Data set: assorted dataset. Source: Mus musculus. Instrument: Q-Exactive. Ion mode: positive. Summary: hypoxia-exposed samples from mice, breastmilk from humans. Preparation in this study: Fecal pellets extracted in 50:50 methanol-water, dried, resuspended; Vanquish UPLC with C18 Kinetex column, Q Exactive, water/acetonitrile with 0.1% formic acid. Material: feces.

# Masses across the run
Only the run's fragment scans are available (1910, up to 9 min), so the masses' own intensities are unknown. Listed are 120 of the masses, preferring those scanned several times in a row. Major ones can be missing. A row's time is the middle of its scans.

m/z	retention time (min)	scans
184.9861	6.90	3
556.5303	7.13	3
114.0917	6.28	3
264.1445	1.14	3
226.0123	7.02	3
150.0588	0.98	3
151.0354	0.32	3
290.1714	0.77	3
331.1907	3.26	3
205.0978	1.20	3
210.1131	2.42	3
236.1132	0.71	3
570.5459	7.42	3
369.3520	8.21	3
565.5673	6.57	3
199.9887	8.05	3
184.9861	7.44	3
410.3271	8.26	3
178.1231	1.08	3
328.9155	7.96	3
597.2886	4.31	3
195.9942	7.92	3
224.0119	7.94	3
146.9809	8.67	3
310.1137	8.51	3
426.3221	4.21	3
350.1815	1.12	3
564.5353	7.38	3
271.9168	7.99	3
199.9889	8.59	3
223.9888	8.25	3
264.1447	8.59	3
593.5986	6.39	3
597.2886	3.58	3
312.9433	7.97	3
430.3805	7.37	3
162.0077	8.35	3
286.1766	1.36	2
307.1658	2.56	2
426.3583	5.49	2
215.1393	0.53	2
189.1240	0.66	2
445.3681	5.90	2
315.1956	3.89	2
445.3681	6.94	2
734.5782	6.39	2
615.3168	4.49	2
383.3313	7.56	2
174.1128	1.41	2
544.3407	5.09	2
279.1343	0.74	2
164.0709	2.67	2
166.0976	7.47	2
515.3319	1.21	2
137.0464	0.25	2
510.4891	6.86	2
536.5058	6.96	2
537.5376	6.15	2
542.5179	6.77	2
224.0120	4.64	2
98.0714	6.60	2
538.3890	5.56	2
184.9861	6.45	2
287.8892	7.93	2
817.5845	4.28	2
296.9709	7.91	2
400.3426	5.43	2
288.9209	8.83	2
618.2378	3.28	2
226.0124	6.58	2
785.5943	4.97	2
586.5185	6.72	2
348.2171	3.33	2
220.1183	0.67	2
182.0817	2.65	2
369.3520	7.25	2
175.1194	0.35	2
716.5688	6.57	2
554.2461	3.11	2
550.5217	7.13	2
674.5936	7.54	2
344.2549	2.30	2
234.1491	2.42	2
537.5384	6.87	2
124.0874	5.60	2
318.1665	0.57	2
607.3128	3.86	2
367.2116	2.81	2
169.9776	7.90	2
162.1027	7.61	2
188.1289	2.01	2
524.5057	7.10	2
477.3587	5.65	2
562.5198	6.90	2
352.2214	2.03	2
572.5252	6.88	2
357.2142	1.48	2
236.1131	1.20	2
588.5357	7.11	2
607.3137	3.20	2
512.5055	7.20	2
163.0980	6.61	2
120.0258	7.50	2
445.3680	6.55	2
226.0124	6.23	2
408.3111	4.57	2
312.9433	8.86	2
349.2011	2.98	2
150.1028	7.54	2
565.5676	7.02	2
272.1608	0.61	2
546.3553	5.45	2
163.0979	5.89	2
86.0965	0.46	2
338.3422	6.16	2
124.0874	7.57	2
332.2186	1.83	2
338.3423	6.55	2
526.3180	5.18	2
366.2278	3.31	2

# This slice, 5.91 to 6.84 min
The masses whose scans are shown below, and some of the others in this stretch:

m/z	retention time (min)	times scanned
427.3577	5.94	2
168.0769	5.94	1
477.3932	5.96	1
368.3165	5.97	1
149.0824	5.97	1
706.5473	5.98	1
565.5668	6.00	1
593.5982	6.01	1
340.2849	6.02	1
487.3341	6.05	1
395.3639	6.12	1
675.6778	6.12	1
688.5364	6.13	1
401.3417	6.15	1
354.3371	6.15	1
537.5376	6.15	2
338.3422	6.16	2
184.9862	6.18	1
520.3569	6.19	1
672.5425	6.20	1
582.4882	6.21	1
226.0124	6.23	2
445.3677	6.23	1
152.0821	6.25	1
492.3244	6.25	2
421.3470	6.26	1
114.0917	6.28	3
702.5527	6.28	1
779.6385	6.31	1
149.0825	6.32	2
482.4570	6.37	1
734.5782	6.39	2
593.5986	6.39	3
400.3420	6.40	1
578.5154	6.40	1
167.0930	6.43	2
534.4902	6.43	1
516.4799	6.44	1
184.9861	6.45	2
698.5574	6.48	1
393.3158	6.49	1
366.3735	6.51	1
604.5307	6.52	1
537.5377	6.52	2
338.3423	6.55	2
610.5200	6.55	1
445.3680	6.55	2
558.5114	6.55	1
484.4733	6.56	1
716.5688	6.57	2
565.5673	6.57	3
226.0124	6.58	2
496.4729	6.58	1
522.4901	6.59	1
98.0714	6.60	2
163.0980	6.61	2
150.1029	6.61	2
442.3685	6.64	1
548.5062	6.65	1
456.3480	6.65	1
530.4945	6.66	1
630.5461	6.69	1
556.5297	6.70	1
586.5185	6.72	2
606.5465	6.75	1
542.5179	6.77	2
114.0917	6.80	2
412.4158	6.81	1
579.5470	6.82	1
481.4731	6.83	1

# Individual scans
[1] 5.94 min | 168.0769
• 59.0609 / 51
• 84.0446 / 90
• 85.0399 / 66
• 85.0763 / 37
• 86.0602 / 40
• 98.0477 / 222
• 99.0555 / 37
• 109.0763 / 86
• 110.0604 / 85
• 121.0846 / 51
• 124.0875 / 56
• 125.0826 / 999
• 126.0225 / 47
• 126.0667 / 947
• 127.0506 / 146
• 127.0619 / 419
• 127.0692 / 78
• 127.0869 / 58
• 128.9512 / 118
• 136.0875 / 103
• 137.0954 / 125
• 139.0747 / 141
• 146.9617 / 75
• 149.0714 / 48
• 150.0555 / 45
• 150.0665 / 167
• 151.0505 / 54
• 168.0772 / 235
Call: Likely formula C7H9N3O2 ([M+H]+, ion C7H10N3O2+).

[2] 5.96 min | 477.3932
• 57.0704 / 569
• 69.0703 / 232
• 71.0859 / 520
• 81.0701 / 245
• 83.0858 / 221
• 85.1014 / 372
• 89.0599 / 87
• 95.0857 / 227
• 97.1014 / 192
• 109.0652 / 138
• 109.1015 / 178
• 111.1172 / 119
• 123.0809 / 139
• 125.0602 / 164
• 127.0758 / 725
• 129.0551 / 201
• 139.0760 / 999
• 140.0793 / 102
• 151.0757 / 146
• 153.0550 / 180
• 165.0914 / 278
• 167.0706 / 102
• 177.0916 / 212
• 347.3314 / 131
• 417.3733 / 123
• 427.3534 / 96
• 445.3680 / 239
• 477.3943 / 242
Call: The ion is C30H53O4+. Estimated probability 0.98.
Annotated peaks: 57.0704: C4H9+ | 69.0703: C5H9+ | 71.0859: C5H11+ | 81.0701: C6H9+ | 83.0858: C6H11+ | 85.1014: C6H13+ | 95.0857: C7H11+ | 97.1014: C7H13+ | 109.0652: C7H9O+ | 109.1015: C8H13+ | 111.1172: C8H15+ | 123.0809: C8H11O+ | 125.0602: C7H9O2+ | 127.0758: C7H11O2+ | 129.0551: C6H9O3+ | 139.0760: C8H11O2+ | 151.0757: C9H11O2+ | 153.0550: C8H9O3+ | 165.0914: C10H13O2+ | 167.0706: C9H11O3+ | 177.0916: C11H13O2+ | 347.3314: C24H43O+ | 417.3733: C28H49O2+ (C2H4O2 lost) | 445.3680: C29H49O3+ (CH4O lost) | 477.3943: C30H53O4+ (precursor)

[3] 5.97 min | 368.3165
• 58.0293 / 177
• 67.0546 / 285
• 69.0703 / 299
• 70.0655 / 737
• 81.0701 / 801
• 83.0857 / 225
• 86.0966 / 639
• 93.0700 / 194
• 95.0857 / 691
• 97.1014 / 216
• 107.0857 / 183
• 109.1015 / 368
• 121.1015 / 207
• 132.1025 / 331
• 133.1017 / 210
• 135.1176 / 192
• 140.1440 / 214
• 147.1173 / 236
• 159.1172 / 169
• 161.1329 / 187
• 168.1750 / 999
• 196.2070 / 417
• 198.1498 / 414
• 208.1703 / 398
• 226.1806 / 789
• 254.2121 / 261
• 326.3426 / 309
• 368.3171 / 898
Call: Ion formula probably C22H42NO3+. Estimated probability 0.89.
Annotated peaks: 58.0293: C2H4NO+ | 67.0546: C5H7+ | 69.0703: C5H9+ | 70.0655: C4H8N+ | 81.0701: C6H9+ | 83.0857: C6H11+ | 86.0966: C5H12N+ | 93.0700: C7H9+ | 95.0857: C7H11+ | 97.1014: C7H13+ | 107.0857: C8H11+ | 109.1015: C8H13+ | 121.1015: C9H13+ | 132.1025: C6H14NO2+ | 133.1017: C10H13+ | 135.1176: C10H15+ | 140.1440: C9H18N+ | 147.1173: C11H15+ | 159.1172: C12H15+ | 161.1329: C12H17+ | 168.1750: C11H22N+ | 196.2070: C13H26N+ | 198.1498: C11H20NO2+ | 208.1703: C13H22NO+ | 226.1806: C13H24NO2+ | 254.2121: C15H28NO2+ | 368.3171: C22H42NO3+ (precursor)

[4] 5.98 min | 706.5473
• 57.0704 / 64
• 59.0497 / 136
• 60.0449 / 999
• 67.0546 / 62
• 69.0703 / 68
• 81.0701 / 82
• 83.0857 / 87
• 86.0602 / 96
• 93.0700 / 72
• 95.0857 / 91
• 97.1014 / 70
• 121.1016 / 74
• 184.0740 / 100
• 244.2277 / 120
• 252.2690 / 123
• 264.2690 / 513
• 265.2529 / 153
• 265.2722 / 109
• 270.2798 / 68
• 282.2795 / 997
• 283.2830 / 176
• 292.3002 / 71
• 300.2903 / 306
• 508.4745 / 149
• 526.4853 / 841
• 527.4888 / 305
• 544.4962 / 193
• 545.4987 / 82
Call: Likely formula C38H75NO10 ([M+H]+, ion C38H76NO10+). Estimated probability 0.99.
Annotated peaks: 57.0704: C4H9+ | 59.0497: C3H7O+ | 60.0449: C2H6NO+ | 67.0546: C5H7+ | 69.0703: C5H9+ | 81.0701: C6H9+ | 83.0857: C6H11+ | 86.0602: C4H8NO+ | 93.0700: C7H9+ | 95.0857: C7H11+ | 97.1014: C7H13+ | 121.1016: C9H13+ | 244.2277: C14H30NO2+ | 252.2690: C17H34N+ | 264.2690: C18H34N+ | 265.2529: C18H33O+ | 270.2798: C17H36NO+ | 282.2795: C18H36NO+ | 292.3002: C20H38N+ | 300.2903: C18H38NO2+ | 508.4745: C32H62NO3+ | 526.4853: C32H64NO4+ | 544.4962: C32H66NO5+

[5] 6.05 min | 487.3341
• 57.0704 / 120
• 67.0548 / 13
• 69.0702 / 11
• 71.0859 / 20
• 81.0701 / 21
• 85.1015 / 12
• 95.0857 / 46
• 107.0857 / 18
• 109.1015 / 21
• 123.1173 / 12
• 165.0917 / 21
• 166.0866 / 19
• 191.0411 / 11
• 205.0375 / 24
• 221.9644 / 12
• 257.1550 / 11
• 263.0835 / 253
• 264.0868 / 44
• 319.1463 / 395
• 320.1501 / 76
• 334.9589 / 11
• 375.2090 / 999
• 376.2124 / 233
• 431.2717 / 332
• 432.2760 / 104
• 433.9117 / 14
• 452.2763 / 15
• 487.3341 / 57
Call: Likely formula C30H47O3P ([M+H]+, ion C30H48O3P+). Estimated probability 0.94. Class: Benzene and substituted derivatives.
Annotated peaks: 57.0704: C4H9+ | 95.0857: C7H11+ | 263.0835: C14H16O3P+ | 319.1463: C18H24O3P+ | 375.2090: C22H32O3P+ | 431.2717: C26H40O3P+ (C4H8 lost) | 487.3341: C30H48O3P+ (precursor)
Possible structures for C30H47O3P [M+H]+ (probability): 8% CCP(=O)(Oc1ccc(C(C)(C)C)cc1C(C)(C)C)Oc1ccc(C(C)(C)C)cc1C(C)(C)C (in silico) | 6% bis(2,4-ditert-butyl-6-methylphenyl) hydrogen phosphite, Cc1cc(C(C)(C)C)cc(C(C)(C)C)c1OP(O)Oc1c(C)cc(C(C)(C)C)cc1C(C)(C)C | 4% bis(2,4-ditert-butylphenyl) ethyl phosphite, CCOP(Oc1ccc(C(C)(C)C)cc1C(C)(C)C)Oc1ccc(C(C)(C)C)cc1C(C)(C)C | 4% bis(2,6-ditert-butyl-4-methylphenyl) hydrogen phosphite, Cc1cc(C(C)(C)C)c(OP(O)Oc2c(C(C)(C)C)cc(C)cc2C(C)(C)C)c(C(C)(C)C)c1 | 78% something else

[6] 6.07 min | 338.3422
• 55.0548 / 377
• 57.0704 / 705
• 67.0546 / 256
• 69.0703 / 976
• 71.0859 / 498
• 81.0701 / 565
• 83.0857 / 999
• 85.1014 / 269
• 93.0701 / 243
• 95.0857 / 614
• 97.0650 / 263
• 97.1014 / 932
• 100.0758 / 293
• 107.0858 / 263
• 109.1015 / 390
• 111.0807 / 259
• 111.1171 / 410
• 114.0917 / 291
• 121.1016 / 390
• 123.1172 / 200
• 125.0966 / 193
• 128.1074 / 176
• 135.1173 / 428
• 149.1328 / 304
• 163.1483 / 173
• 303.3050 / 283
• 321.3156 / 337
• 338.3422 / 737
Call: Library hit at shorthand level: FA 22:1 amide | C22H43NO | [M+H]+. (fatty acid amide).
Annotated peaks: 55.0548: C4H7+ | 57.0704: C4H9+ | 67.0546: C5H7+ | 69.0703: C5H9+ | 71.0859: C5H11+ | 81.0701: C6H9+ | 83.0857: C6H11+ | 85.1014: C6H13+ | 93.0701: C7H9+ | 95.0857: C7H11+ | 97.0650: C6H9O+ | 97.1014: C7H13+ | 100.0758: C5H10NO+ | 107.0858: C8H11+ | 109.1015: C8H13+ | 111.0807: C7H11O+ | 111.1171: C8H15+ | 114.0917: C6H12NO+ | 121.1016: C9H13+ | 123.1172: C9H15+ | 125.0966: C8H13O+ | 128.1074: C7H14NO+ | 135.1173: C10H15+ | 149.1328: C11H17+ | 163.1483: C12H19+ | 303.3050: C22H39+ (H2O + NH3 lost) | 321.3156: C22H41O+ (NH3 lost) | 338.3422: C22H44NO+ (precursor)

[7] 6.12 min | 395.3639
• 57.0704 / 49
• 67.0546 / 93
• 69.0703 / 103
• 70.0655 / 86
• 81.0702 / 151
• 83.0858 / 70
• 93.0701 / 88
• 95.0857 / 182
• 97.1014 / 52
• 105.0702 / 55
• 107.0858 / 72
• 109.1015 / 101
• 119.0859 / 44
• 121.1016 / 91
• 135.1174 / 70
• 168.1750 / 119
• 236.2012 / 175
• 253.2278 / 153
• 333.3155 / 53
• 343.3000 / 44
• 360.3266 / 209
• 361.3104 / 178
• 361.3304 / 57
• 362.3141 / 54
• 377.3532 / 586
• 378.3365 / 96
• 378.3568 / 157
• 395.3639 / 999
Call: The ion is C24H47N2O2+. Estimated probability 0.99.
Annotated peaks: 57.0704: C4H9+ | 67.0546: C5H7+ | 69.0703: C5H9+ | 70.0655: C4H8N+ | 81.0702: C6H9+ | 83.0858: C6H11+ | 93.0701: C7H9+ | 95.0857: C7H11+ | 97.1014: C7H13+ | 105.0702: C8H9+ | 107.0858: C8H11+ | 109.1015: C8H13+ | 119.0859: C9H11+ | 121.1016: C9H13+ | 135.1174: C10H15+ | 168.1750: C11H22N+ | 236.2012: C15H26NO+ | 253.2278: C15H29N2O+ | 333.3155: C23H41O+ (CH6N2O lost) | 360.3266: C24H42NO+ (H2O + NH3 lost) | 377.3532: C24H45N2O+ (H2O lost) | 378.3365: C24H44NO2+ (NH3 lost) | 395.3639: C24H47N2O2+ (precursor)

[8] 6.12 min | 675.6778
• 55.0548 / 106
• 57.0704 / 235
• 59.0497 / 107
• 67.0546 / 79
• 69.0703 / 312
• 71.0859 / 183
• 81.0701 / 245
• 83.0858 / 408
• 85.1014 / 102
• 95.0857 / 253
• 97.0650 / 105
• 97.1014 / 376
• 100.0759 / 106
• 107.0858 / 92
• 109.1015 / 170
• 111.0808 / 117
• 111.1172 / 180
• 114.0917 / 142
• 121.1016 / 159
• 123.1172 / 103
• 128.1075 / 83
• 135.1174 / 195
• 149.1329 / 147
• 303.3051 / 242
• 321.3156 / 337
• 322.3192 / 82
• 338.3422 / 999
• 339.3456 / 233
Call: Appears at about the same time as scan 6, and the two masses fit one molecule, C22H43NO, as [M+H]+ there and [2M+H]+ here. That would make the ion C44H87N2O2+.
Annotated peaks: 55.0548: C4H7+ | 57.0704: C4H9+ | 59.0497: C3H7O+ | 67.0546: C5H7+ | 69.0703: C5H9+ | 71.0859: C5H11+ | 81.0701: C6H9+ | 83.0858: C6H11+ | 85.1014: C6H13+ | 95.0857: C7H11+ | 97.0650: C6H9O+ | 97.1014: C7H13+ | 100.0759: C5H10NO+ | 107.0858: C8H11+ | 109.1015: C8H13+ | 111.0808: C7H11O+ | 111.1172: C8H15+ | 114.0917: C6H12NO+ | 121.1016: C9H13+ | 123.1172: C9H15+ | 128.1075: C7H14NO+ | 135.1174: C10H15+ | 149.1329: C11H17+ | 303.3051: C22H39+ | 321.3156: C22H41O+ | 338.3422: C22H44NO+

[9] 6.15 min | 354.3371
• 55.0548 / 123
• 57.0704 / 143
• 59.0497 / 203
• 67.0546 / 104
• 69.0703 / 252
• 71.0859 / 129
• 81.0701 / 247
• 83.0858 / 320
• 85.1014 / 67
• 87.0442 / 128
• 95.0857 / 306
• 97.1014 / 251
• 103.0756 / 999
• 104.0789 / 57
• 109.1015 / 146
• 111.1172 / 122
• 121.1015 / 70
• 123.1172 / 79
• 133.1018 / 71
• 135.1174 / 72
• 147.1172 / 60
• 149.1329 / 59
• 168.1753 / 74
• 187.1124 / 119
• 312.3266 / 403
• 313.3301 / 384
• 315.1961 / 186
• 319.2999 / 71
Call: The ion is C22H44NO2+. Estimated probability 0.99.
Annotated peaks: 55.0548: C4H7+ | 57.0704: C4H9+ | 59.0497: C3H7O+ | 67.0546: C5H7+ | 69.0703: C5H9+ | 71.0859: C5H11+ | 81.0701: C6H9+ | 83.0858: C6H11+ | 85.1014: C6H13+ | 87.0442: C4H7O2+ | 95.0857: C7H11+ | 97.1014: C7H13+ | 103.0756: C5H11O2+ | 109.1015: C8H13+ | 111.1172: C8H15+ | 121.1015: C9H13+ | 123.1172: C9H15+ | 133.1018: C10H13+ | 135.1174: C10H15+ | 147.1172: C11H15+ | 149.1329: C11H17+ | 168.1753: C11H22N+ | 312.3266: C20H42NO+ (C2H2O lost) | 319.2999: C22H39O+ (H2O + NH3 lost)

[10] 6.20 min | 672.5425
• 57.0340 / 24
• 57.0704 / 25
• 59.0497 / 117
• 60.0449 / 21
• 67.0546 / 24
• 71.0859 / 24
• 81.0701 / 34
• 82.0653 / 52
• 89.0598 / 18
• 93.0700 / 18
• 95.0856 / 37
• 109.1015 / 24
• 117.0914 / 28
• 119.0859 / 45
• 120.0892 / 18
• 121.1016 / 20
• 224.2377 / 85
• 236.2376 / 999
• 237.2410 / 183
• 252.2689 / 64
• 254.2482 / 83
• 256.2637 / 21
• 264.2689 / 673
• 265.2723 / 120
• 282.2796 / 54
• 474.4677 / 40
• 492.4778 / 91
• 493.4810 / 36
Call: hexosylceramide; HexCer 32:1;O2; C38H73NO8; [M+H]+.
Annotated peaks: 59.0497: C3H7O+ | 82.0653: C5H8N+ | 119.0859: C9H11+ | 224.2377: C15H30N+ | 236.2376: C16H30N+ | 252.2689: C17H34N+ | 254.2482: C16H32NO+ | 264.2689: C18H34N+ | 282.2796: C18H36NO+ | 492.4778: C32H62NO2+

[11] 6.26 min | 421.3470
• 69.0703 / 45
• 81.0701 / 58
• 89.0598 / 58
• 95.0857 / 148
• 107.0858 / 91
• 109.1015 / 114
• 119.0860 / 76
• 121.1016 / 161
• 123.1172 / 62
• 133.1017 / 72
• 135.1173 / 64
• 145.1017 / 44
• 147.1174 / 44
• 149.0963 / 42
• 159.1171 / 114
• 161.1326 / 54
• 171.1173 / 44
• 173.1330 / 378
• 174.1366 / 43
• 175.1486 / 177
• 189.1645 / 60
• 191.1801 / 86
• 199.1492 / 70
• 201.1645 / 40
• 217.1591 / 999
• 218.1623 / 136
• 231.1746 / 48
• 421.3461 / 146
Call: The ion is C30H45O+. Estimated probability 0.98.
Annotated peaks: 69.0703: C5H9+ | 81.0701: C6H9+ | 95.0857: C7H11+ | 107.0858: C8H11+ | 109.1015: C8H13+ | 119.0860: C9H11+ | 121.1016: C9H13+ | 123.1172: C9H15+ | 133.1017: C10H13+ | 135.1173: C10H15+ | 145.1017: C11H13+ | 147.1174: C11H15+ | 149.0963: C10H13O+ | 159.1171: C12H15+ | 161.1326: C12H17+ | 171.1173: C13H15+ | 173.1330: C13H17+ | 175.1486: C13H19+ | 189.1645: C14H21+ | 191.1801: C14H23+ | 199.1492: C15H19+ | 217.1591: C15H21O+ | 231.1746: C16H23O+ | 421.3461: C30H45O+ (precursor)

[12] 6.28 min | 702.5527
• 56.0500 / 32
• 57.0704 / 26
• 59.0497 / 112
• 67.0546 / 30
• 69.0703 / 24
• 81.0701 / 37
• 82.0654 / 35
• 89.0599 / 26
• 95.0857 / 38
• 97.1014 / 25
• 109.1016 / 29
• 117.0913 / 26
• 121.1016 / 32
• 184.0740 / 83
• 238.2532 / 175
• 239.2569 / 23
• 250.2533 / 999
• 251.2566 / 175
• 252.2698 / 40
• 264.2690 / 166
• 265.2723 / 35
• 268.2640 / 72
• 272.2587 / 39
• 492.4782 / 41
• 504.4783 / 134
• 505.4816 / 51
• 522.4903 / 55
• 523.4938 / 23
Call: Lipid HexCer 33:1;O3 (C39H75NO9, [M+H]+); chains and positions are not fixed. Estimated probability 0.95.
Annotated peaks: 59.0497: C3H7O+ | 238.2532: C16H32N+ | 250.2533: C17H32N+ | 252.2698: C17H34N+ | 264.2690: C18H34N+ | 268.2640: C17H34NO+ | 492.4782: C32H62NO2+ | 504.4783: C33H62NO2+ | 522.4903: C33H64NO3+

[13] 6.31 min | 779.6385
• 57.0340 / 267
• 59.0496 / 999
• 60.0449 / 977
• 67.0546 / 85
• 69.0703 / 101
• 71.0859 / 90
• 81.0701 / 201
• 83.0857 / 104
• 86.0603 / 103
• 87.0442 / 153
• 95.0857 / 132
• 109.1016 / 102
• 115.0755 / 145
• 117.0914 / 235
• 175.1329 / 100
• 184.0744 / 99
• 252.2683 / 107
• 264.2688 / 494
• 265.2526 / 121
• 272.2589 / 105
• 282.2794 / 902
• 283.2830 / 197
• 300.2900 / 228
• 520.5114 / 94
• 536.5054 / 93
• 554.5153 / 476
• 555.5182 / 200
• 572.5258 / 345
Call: By mass alone: 117.0914 C6H13O2+, 115.0755 C6H11O2+, 109.1016 C8H13+, 95.0857 C7H11+, 87.0442 C4H7O2+, 86.0603 C4H8NO+, 83.0857 C6H11+, 81.0701 C6H9+, 71.0859 C5H11+, 69.0703 C5H9+, 67.0546 C5H7+, 60.0449 C2H6NO+, 59.0496 C3H7O+, 57.0340 C3H5O+. Formula: undetermined. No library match.

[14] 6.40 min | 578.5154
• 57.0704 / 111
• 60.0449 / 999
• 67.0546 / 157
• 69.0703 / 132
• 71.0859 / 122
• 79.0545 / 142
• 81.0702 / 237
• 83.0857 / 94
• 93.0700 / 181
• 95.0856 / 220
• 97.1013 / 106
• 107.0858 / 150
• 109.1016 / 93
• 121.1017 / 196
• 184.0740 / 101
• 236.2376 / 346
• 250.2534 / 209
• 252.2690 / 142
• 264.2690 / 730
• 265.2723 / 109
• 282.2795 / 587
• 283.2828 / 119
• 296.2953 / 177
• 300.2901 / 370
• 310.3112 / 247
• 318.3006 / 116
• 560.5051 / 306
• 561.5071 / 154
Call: The ion is C36H68NO4+. Estimated probability 1.00.
Annotated peaks: 57.0704: C4H9+ | 60.0449: C2H6NO+ | 67.0546: C5H7+ | 69.0703: C5H9+ | 71.0859: C5H11+ | 79.0545: C6H7+ | 81.0702: C6H9+ | 83.0857: C6H11+ | 93.0700: C7H9+ | 95.0856: C7H11+ | 97.1013: C7H13+ | 107.0858: C8H11+ | 109.1016: C8H13+ | 121.1017: C9H13+ | 236.2376: C16H30N+ | 250.2534: C17H32N+ | 252.2690: C17H34N+ | 264.2690: C18H34N+ | 282.2795: C18H36NO+ | 296.2953: C19H38NO+ | 300.2901: C18H38NO2+ | 310.3112: C20H40NO+ | 318.3006: C18H40NO3+ | 560.5051: C36H66NO3+ (H2O lost)

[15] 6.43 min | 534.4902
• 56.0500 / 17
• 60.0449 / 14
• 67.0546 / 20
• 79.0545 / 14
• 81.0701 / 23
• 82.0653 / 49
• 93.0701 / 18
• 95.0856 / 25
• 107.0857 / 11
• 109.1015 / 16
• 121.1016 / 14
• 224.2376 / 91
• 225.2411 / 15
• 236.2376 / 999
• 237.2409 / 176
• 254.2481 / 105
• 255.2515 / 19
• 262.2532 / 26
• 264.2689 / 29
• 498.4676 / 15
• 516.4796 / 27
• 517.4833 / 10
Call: Tentatively the lipid Cer 34:3;O2 (C34H63NO3, [M+H]+). Estimated probability 0.69.
Annotated peaks: 82.0653: C5H8N+ | 224.2376: C15H30N+ | 236.2376: C16H30N+ | 254.2481: C16H32NO+

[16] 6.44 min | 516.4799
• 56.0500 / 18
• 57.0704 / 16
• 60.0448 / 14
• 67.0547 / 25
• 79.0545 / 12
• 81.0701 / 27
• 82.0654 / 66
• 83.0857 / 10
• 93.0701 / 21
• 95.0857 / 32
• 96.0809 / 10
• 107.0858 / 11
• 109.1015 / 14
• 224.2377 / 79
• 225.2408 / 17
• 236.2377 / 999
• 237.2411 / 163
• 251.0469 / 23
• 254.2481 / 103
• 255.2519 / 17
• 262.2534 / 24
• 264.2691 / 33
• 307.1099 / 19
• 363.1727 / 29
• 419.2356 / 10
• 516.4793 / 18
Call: Appears at about the same time as scan 15, and together they fit one molecule, C34H63NO3, as [M+H]+ there and [M+H-H2O]+ here. Going by this scan only: By mass alone: 82.0654 C5H8N+. Formula candidates: C34H62NO2+, score 0.32. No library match.

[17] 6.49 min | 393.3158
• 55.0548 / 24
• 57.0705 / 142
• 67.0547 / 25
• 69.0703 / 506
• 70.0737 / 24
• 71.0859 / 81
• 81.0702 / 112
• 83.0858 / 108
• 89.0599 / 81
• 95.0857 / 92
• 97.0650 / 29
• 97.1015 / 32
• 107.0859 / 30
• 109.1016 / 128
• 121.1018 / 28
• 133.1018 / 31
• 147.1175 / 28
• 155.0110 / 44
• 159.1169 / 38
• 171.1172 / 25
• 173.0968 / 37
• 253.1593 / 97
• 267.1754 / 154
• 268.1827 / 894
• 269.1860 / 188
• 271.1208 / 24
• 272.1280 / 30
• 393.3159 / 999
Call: The ion is C28H41O+. Estimated probability 0.91. Class: Steroids and steroid derivatives.
Annotated peaks: 57.0705: C4H9+ | 69.0703: C5H9+ | 71.0859: C5H11+ | 81.0702: C6H9+ | 83.0858: C6H11+ | 95.0857: C7H11+ | 109.1016: C8H13+ | 159.1169: C12H15+ | 173.0968: C12H13O+ | 253.1593: C18H21O+ | 267.1754: C19H23O+ | 268.1827: C19H24O+• | 393.3159: C28H41O+ (precursor)
Possible structures for C28H40O [M+H]+ (probability): 10% CC(C)C(C)C=CC(C)C1CC=C2C3=C(CCC21C)C1(C)CCC(=O)C=C1CC3 (in silico) | 90% something else

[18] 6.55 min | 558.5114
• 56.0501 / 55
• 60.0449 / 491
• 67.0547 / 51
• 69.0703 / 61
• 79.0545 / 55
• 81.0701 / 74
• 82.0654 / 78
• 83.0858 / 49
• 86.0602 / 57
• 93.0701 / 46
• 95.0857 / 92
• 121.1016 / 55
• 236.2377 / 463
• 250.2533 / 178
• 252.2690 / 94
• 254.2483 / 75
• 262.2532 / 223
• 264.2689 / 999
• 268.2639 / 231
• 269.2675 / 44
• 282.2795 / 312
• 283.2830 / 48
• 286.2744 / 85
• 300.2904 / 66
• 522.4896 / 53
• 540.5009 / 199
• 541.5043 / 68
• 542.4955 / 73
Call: The ion is C33H68NO5+. Estimated probability 0.99. Class: Sphingolipids.
Annotated peaks: 56.0501: C3H6N+ | 60.0449: C2H6NO+ | 67.0547: C5H7+ | 69.0703: C5H9+ | 79.0545: C6H7+ | 81.0701: C6H9+ | 82.0654: C5H8N+ | 83.0858: C6H11+ | 86.0602: C4H8NO+ | 93.0701: C7H9+ | 95.0857: C7H11+ | 121.1016: C9H13+ | 236.2377: C16H30N+ | 250.2533: C17H32N+ | 252.2690: C17H34N+ | 254.2483: C16H32NO+ | 262.2532: C18H32N+ | 264.2689: C18H34N+ | 268.2639: C17H34NO+ | 282.2795: C18H36NO+ | 286.2744: C17H36NO2+ | 300.2904: C18H38NO2+ | 522.4896: C33H64NO3+ (2 H2O lost) | 540.5009: C33H66NO4+ (H2O lost)

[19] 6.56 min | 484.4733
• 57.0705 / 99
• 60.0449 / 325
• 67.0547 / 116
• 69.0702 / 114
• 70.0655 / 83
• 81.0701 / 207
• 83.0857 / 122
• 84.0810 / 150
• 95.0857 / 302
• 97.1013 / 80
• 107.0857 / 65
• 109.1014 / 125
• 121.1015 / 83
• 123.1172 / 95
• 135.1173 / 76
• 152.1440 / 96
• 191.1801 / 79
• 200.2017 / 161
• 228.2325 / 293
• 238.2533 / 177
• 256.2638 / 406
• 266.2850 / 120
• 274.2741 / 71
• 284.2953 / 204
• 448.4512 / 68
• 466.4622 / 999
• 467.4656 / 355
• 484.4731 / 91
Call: Likely formula C30H61NO3 ([M+H]+, ion C30H62NO3+). Estimated probability 0.96. Class: Sphingolipids.
Annotated peaks: 57.0705: C4H9+ | 60.0449: C2H6NO+ | 67.0547: C5H7+ | 69.0702: C5H9+ | 70.0655: C4H8N+ | 81.0701: C6H9+ | 83.0857: C6H11+ | 84.0810: C5H10N+ | 95.0857: C7H11+ | 97.1013: C7H13+ | 107.0857: C8H11+ | 109.1014: C8H13+ | 121.1015: C9H13+ | 123.1172: C9H15+ | 135.1173: C10H15+ | 152.1440: C10H18N+ | 191.1801: C14H23+ | 200.2017: C12H26NO+ | 228.2325: C14H30NO+ | 238.2533: C16H32N+ | 256.2638: C16H34NO+ | 266.2850: C18H36N+ | 274.2741: C16H36NO2+ | 284.2953: C18H38NO+ | 448.4512: C30H58NO+ (2 H2O lost) | 466.4622: C30H60NO2+ (H2O lost) | 484.4731: C30H62NO3+ (precursor)

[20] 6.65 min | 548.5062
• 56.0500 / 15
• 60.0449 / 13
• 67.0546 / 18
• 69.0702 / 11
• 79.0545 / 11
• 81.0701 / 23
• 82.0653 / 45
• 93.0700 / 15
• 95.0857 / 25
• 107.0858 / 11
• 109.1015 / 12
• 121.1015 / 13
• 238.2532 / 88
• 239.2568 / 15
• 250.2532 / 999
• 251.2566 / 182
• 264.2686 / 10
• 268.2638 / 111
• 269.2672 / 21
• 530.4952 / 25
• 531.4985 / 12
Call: Tentatively the lipid Cer 35:3;O2 (C35H65NO3, [M+H]+). Estimated probability 0.53.
Annotated peaks: 82.0653: C5H8N+ | 238.2532: C16H32N+ | 250.2532: C17H32N+ | 268.2638: C17H34NO+

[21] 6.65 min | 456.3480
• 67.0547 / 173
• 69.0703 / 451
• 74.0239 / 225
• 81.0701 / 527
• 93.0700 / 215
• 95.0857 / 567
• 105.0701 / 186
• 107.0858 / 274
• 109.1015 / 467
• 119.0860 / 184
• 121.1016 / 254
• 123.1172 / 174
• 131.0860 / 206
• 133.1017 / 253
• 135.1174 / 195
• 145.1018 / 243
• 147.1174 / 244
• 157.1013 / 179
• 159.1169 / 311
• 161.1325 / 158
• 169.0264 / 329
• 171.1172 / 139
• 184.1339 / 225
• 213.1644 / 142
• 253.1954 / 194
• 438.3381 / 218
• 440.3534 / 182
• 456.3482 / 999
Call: The ion is C29H46NO3+. Estimated probability 0.97. Class: Steroids and steroid derivatives.
Annotated peaks: 67.0547: C5H7+ | 69.0703: C5H9+ | 74.0239: C2H4NO2+ | 81.0701: C6H9+ | 93.0700: C7H9+ | 95.0857: C7H11+ | 105.0701: C8H9+ | 107.0858: C8H11+ | 109.1015: C8H13+ | 119.0860: C9H11+ | 121.1016: C9H13+ | 123.1172: C9H15+ | 131.0860: C10H11+ | 133.1017: C10H13+ | 135.1174: C10H15+ | 145.1018: C11H13+ | 147.1174: C11H15+ | 157.1013: C12H13+ | 159.1169: C12H15+ | 161.1325: C12H17+ | 171.1172: C13H15+ | 184.1339: C10H18NO2+ | 213.1644: C16H21+ | 253.1954: C19H25+ | 438.3381: C29H44NO2+ (H2O lost) | 456.3482: C29H46NO3+ (precursor)

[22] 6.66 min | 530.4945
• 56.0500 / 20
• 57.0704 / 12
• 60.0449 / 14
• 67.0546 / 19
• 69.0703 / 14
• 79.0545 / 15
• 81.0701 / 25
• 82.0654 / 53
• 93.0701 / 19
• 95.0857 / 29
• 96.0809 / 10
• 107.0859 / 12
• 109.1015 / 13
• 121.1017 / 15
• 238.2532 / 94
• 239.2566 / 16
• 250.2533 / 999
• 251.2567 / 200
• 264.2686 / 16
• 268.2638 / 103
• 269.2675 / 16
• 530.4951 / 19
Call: Appears at about the same time as scan 20, and together they fit one molecule, C35H65NO3, as [M+H]+ there and [M+H-H2O]+ here. That would make the ion C35H64NO2+.
Annotated peaks: 82.0654: C5H8N+ | 238.2532: C16H32N+ | 250.2533: C17H32N+ | 268.2638: C17H34NO+ | 530.4951: C35H64NO2+ (precursor)

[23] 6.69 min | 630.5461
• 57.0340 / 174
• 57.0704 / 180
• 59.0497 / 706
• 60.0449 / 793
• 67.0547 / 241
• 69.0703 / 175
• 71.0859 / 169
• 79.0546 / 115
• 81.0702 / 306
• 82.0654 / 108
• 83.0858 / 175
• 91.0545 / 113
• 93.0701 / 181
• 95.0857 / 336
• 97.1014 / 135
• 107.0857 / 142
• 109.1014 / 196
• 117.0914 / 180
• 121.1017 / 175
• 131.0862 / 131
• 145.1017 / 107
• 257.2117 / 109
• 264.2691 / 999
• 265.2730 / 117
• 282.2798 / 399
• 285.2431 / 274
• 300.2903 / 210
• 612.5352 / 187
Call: Tentatively the lipid Cer 40:5;O3 (C40H71NO4, [M+H]+). Estimated probability 0.53.
Annotated peaks: 57.0340: C3H5O+ | 57.0704: C4H9+ | 59.0497: C3H7O+ | 60.0449: C2H6NO+ | 67.0547: C5H7+ | 69.0703: C5H9+ | 71.0859: C5H11+ | 79.0546: C6H7+ | 81.0702: C6H9+ | 82.0654: C5H8N+ | 83.0858: C6H11+ | 91.0545: C7H7+ | 93.0701: C7H9+ | 95.0857: C7H11+ | 97.1014: C7H13+ | 107.0857: C8H11+ | 109.1014: C8H13+ | 117.0914: C6H13O2+ | 121.1017: C9H13+ | 131.0862: C10H11+ | 145.1017: C11H13+ | 257.2117: C15H29O3+ | 264.2691: C18H34N+ | 282.2798: C18H36NO+ | 285.2431: C17H33O3+ | 300.2903: C18H38NO2+ | 612.5352: C40H70NO3+ (H2O lost)

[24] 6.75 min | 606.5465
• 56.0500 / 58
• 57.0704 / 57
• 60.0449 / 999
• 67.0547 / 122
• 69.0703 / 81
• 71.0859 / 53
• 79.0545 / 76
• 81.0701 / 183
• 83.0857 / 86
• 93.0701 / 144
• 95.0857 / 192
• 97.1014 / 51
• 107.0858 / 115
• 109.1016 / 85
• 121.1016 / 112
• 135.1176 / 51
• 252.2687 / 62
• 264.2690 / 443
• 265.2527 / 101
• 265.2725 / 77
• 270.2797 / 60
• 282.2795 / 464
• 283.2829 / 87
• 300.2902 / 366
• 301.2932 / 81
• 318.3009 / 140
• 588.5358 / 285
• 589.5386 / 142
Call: The ion is C38H72NO4+. Estimated probability 1.00.
Annotated peaks: 56.0500: C3H6N+ | 57.0704: C4H9+ | 60.0449: C2H6NO+ | 67.0547: C5H7+ | 69.0703: C5H9+ | 71.0859: C5H11+ | 79.0545: C6H7+ | 81.0701: C6H9+ | 83.0857: C6H11+ | 93.0701: C7H9+ | 95.0857: C7H11+ | 97.1014: C7H13+ | 107.0858: C8H11+ | 109.1016: C8H13+ | 121.1016: C9H13+ | 135.1176: C10H15+ | 252.2687: C17H34N+ | 264.2690: C18H34N+ | 265.2527: C18H33O+ | 270.2797: C17H36NO+ | 282.2795: C18H36NO+ | 300.2902: C18H38NO2+ | 318.3009: C18H40NO3+ | 588.5358: C38H70NO3+ (H2O lost)

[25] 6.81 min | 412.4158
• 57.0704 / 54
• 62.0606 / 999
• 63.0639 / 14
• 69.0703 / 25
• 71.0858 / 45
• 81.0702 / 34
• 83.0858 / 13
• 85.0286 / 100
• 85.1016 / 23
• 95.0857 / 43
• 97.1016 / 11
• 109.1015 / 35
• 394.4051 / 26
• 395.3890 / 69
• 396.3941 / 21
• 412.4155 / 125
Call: [M+H]+ of NAE 24:0, C26H53NO2 (rule-based lipid annotation). The spectrum gives chain length, not branching or attachment site.
Annotated peaks: 57.0704: C4H9+ | 62.0606: C2H8NO+ | 71.0858: C5H11+ | 85.0286: C4H5O2+ | 95.0857: C7H11+ | 395.3890: C26H51O2+ (NH3 lost) | 412.4155: C26H54NO2+ (precursor)

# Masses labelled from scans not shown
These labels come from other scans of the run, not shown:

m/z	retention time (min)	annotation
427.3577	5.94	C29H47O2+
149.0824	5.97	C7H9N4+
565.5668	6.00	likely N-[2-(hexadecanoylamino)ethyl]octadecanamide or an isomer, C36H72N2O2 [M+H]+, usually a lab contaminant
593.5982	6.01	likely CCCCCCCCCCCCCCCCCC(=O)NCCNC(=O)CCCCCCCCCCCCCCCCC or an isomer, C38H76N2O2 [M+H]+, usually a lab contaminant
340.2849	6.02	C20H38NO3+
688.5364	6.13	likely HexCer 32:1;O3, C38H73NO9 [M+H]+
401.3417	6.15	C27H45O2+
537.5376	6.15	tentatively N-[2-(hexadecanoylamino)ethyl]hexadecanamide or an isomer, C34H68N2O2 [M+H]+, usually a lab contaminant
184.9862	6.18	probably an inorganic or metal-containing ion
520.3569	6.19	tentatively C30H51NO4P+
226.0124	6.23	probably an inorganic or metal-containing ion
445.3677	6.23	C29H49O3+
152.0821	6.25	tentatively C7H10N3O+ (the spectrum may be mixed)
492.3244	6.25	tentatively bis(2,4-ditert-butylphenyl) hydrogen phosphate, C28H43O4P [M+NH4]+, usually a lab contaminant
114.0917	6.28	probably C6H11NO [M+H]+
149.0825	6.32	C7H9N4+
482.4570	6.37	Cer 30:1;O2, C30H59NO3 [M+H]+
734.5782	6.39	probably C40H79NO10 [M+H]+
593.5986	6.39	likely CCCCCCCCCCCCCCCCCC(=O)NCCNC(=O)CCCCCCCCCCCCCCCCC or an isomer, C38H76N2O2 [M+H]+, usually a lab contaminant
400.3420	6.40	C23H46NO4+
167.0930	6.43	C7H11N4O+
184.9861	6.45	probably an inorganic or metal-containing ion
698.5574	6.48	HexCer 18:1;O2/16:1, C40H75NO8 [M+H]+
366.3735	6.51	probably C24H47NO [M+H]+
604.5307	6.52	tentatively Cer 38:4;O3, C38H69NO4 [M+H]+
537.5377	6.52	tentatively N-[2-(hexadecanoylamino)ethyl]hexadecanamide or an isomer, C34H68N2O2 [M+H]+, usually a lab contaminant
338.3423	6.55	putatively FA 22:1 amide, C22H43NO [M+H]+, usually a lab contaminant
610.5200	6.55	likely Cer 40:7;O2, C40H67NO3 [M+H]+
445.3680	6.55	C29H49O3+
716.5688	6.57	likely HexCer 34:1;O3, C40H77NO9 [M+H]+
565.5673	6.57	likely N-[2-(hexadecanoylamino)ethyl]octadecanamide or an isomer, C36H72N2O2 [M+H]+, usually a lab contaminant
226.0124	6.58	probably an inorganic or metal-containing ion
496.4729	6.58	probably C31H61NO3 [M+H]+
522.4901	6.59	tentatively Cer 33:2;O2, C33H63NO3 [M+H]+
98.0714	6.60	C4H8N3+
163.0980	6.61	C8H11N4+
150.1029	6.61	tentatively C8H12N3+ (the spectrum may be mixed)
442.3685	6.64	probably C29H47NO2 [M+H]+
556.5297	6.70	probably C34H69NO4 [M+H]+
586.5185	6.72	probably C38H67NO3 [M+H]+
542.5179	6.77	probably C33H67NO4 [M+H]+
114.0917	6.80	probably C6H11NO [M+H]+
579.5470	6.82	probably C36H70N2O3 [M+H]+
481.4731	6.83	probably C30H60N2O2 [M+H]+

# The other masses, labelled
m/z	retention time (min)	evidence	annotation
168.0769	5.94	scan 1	probably C7H9N3O2 [M+H]+
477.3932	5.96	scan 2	C30H53O4+
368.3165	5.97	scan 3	tentatively C22H42NO3+
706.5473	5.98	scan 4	probably C38H75NO10 [M+H]+
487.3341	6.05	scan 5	probably C30H47O3P [M+H]+
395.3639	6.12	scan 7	C24H47N2O2+
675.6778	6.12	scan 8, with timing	probably [2M+H]+ of the molecule that gives 338.3422 (putatively FA 22:1 amide), usually a lab contaminant
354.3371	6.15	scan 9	C22H44NO2+
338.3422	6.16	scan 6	putatively FA 22:1 amide, C22H43NO [M+H]+, usually a lab contaminant
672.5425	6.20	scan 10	HexCer 32:1;O2, C38H73NO8 [M+H]+
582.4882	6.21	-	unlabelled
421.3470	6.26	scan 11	C30H45O+
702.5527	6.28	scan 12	HexCer 33:1;O3, C39H75NO9 [M+H]+
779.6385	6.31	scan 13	unlabelled
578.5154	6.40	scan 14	C36H68NO4+
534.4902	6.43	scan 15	tentatively Cer 34:3;O2, C34H63NO3 [M+H]+
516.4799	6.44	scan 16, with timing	probably [M+H-H2O]+ of the molecule that gives 534.4902 (tentatively Cer 34:3;O2)
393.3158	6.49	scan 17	C28H41O+
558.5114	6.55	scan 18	C33H68NO5+
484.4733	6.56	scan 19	probably C30H61NO3 [M+H]+
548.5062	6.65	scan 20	tentatively Cer 35:3;O2, C35H65NO3 [M+H]+
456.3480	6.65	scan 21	C29H46NO3+
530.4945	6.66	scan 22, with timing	probably [M+H-H2O]+ of the molecule that gives 548.5062 (tentatively Cer 35:3;O2)
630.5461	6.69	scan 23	tentatively Cer 40:5;O3, C40H71NO4 [M+H]+
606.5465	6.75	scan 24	C38H72NO4+
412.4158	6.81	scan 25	NAE 24:0, C26H53NO2 [M+H]+

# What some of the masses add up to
- At 6.16 min, 2 masses probably come from one molecule, putatively FA 22:1 amide (C22H43NO), usually a lab contaminant: 338.3422 [M+H]+ and 675.6778 [2M+H]+.
- At 6.43 min, 2 masses probably come from one molecule, tentatively Cer 34:3;O2 (C34H63NO3): 534.4902 [M+H]+ and 516.4799 [M+H-H2O]+.
- At 6.65 min, 2 masses probably come from one molecule, tentatively Cer 35:3;O2 (C35H65NO3): 548.5062 [M+H]+ and 530.4945 [M+H-H2O]+.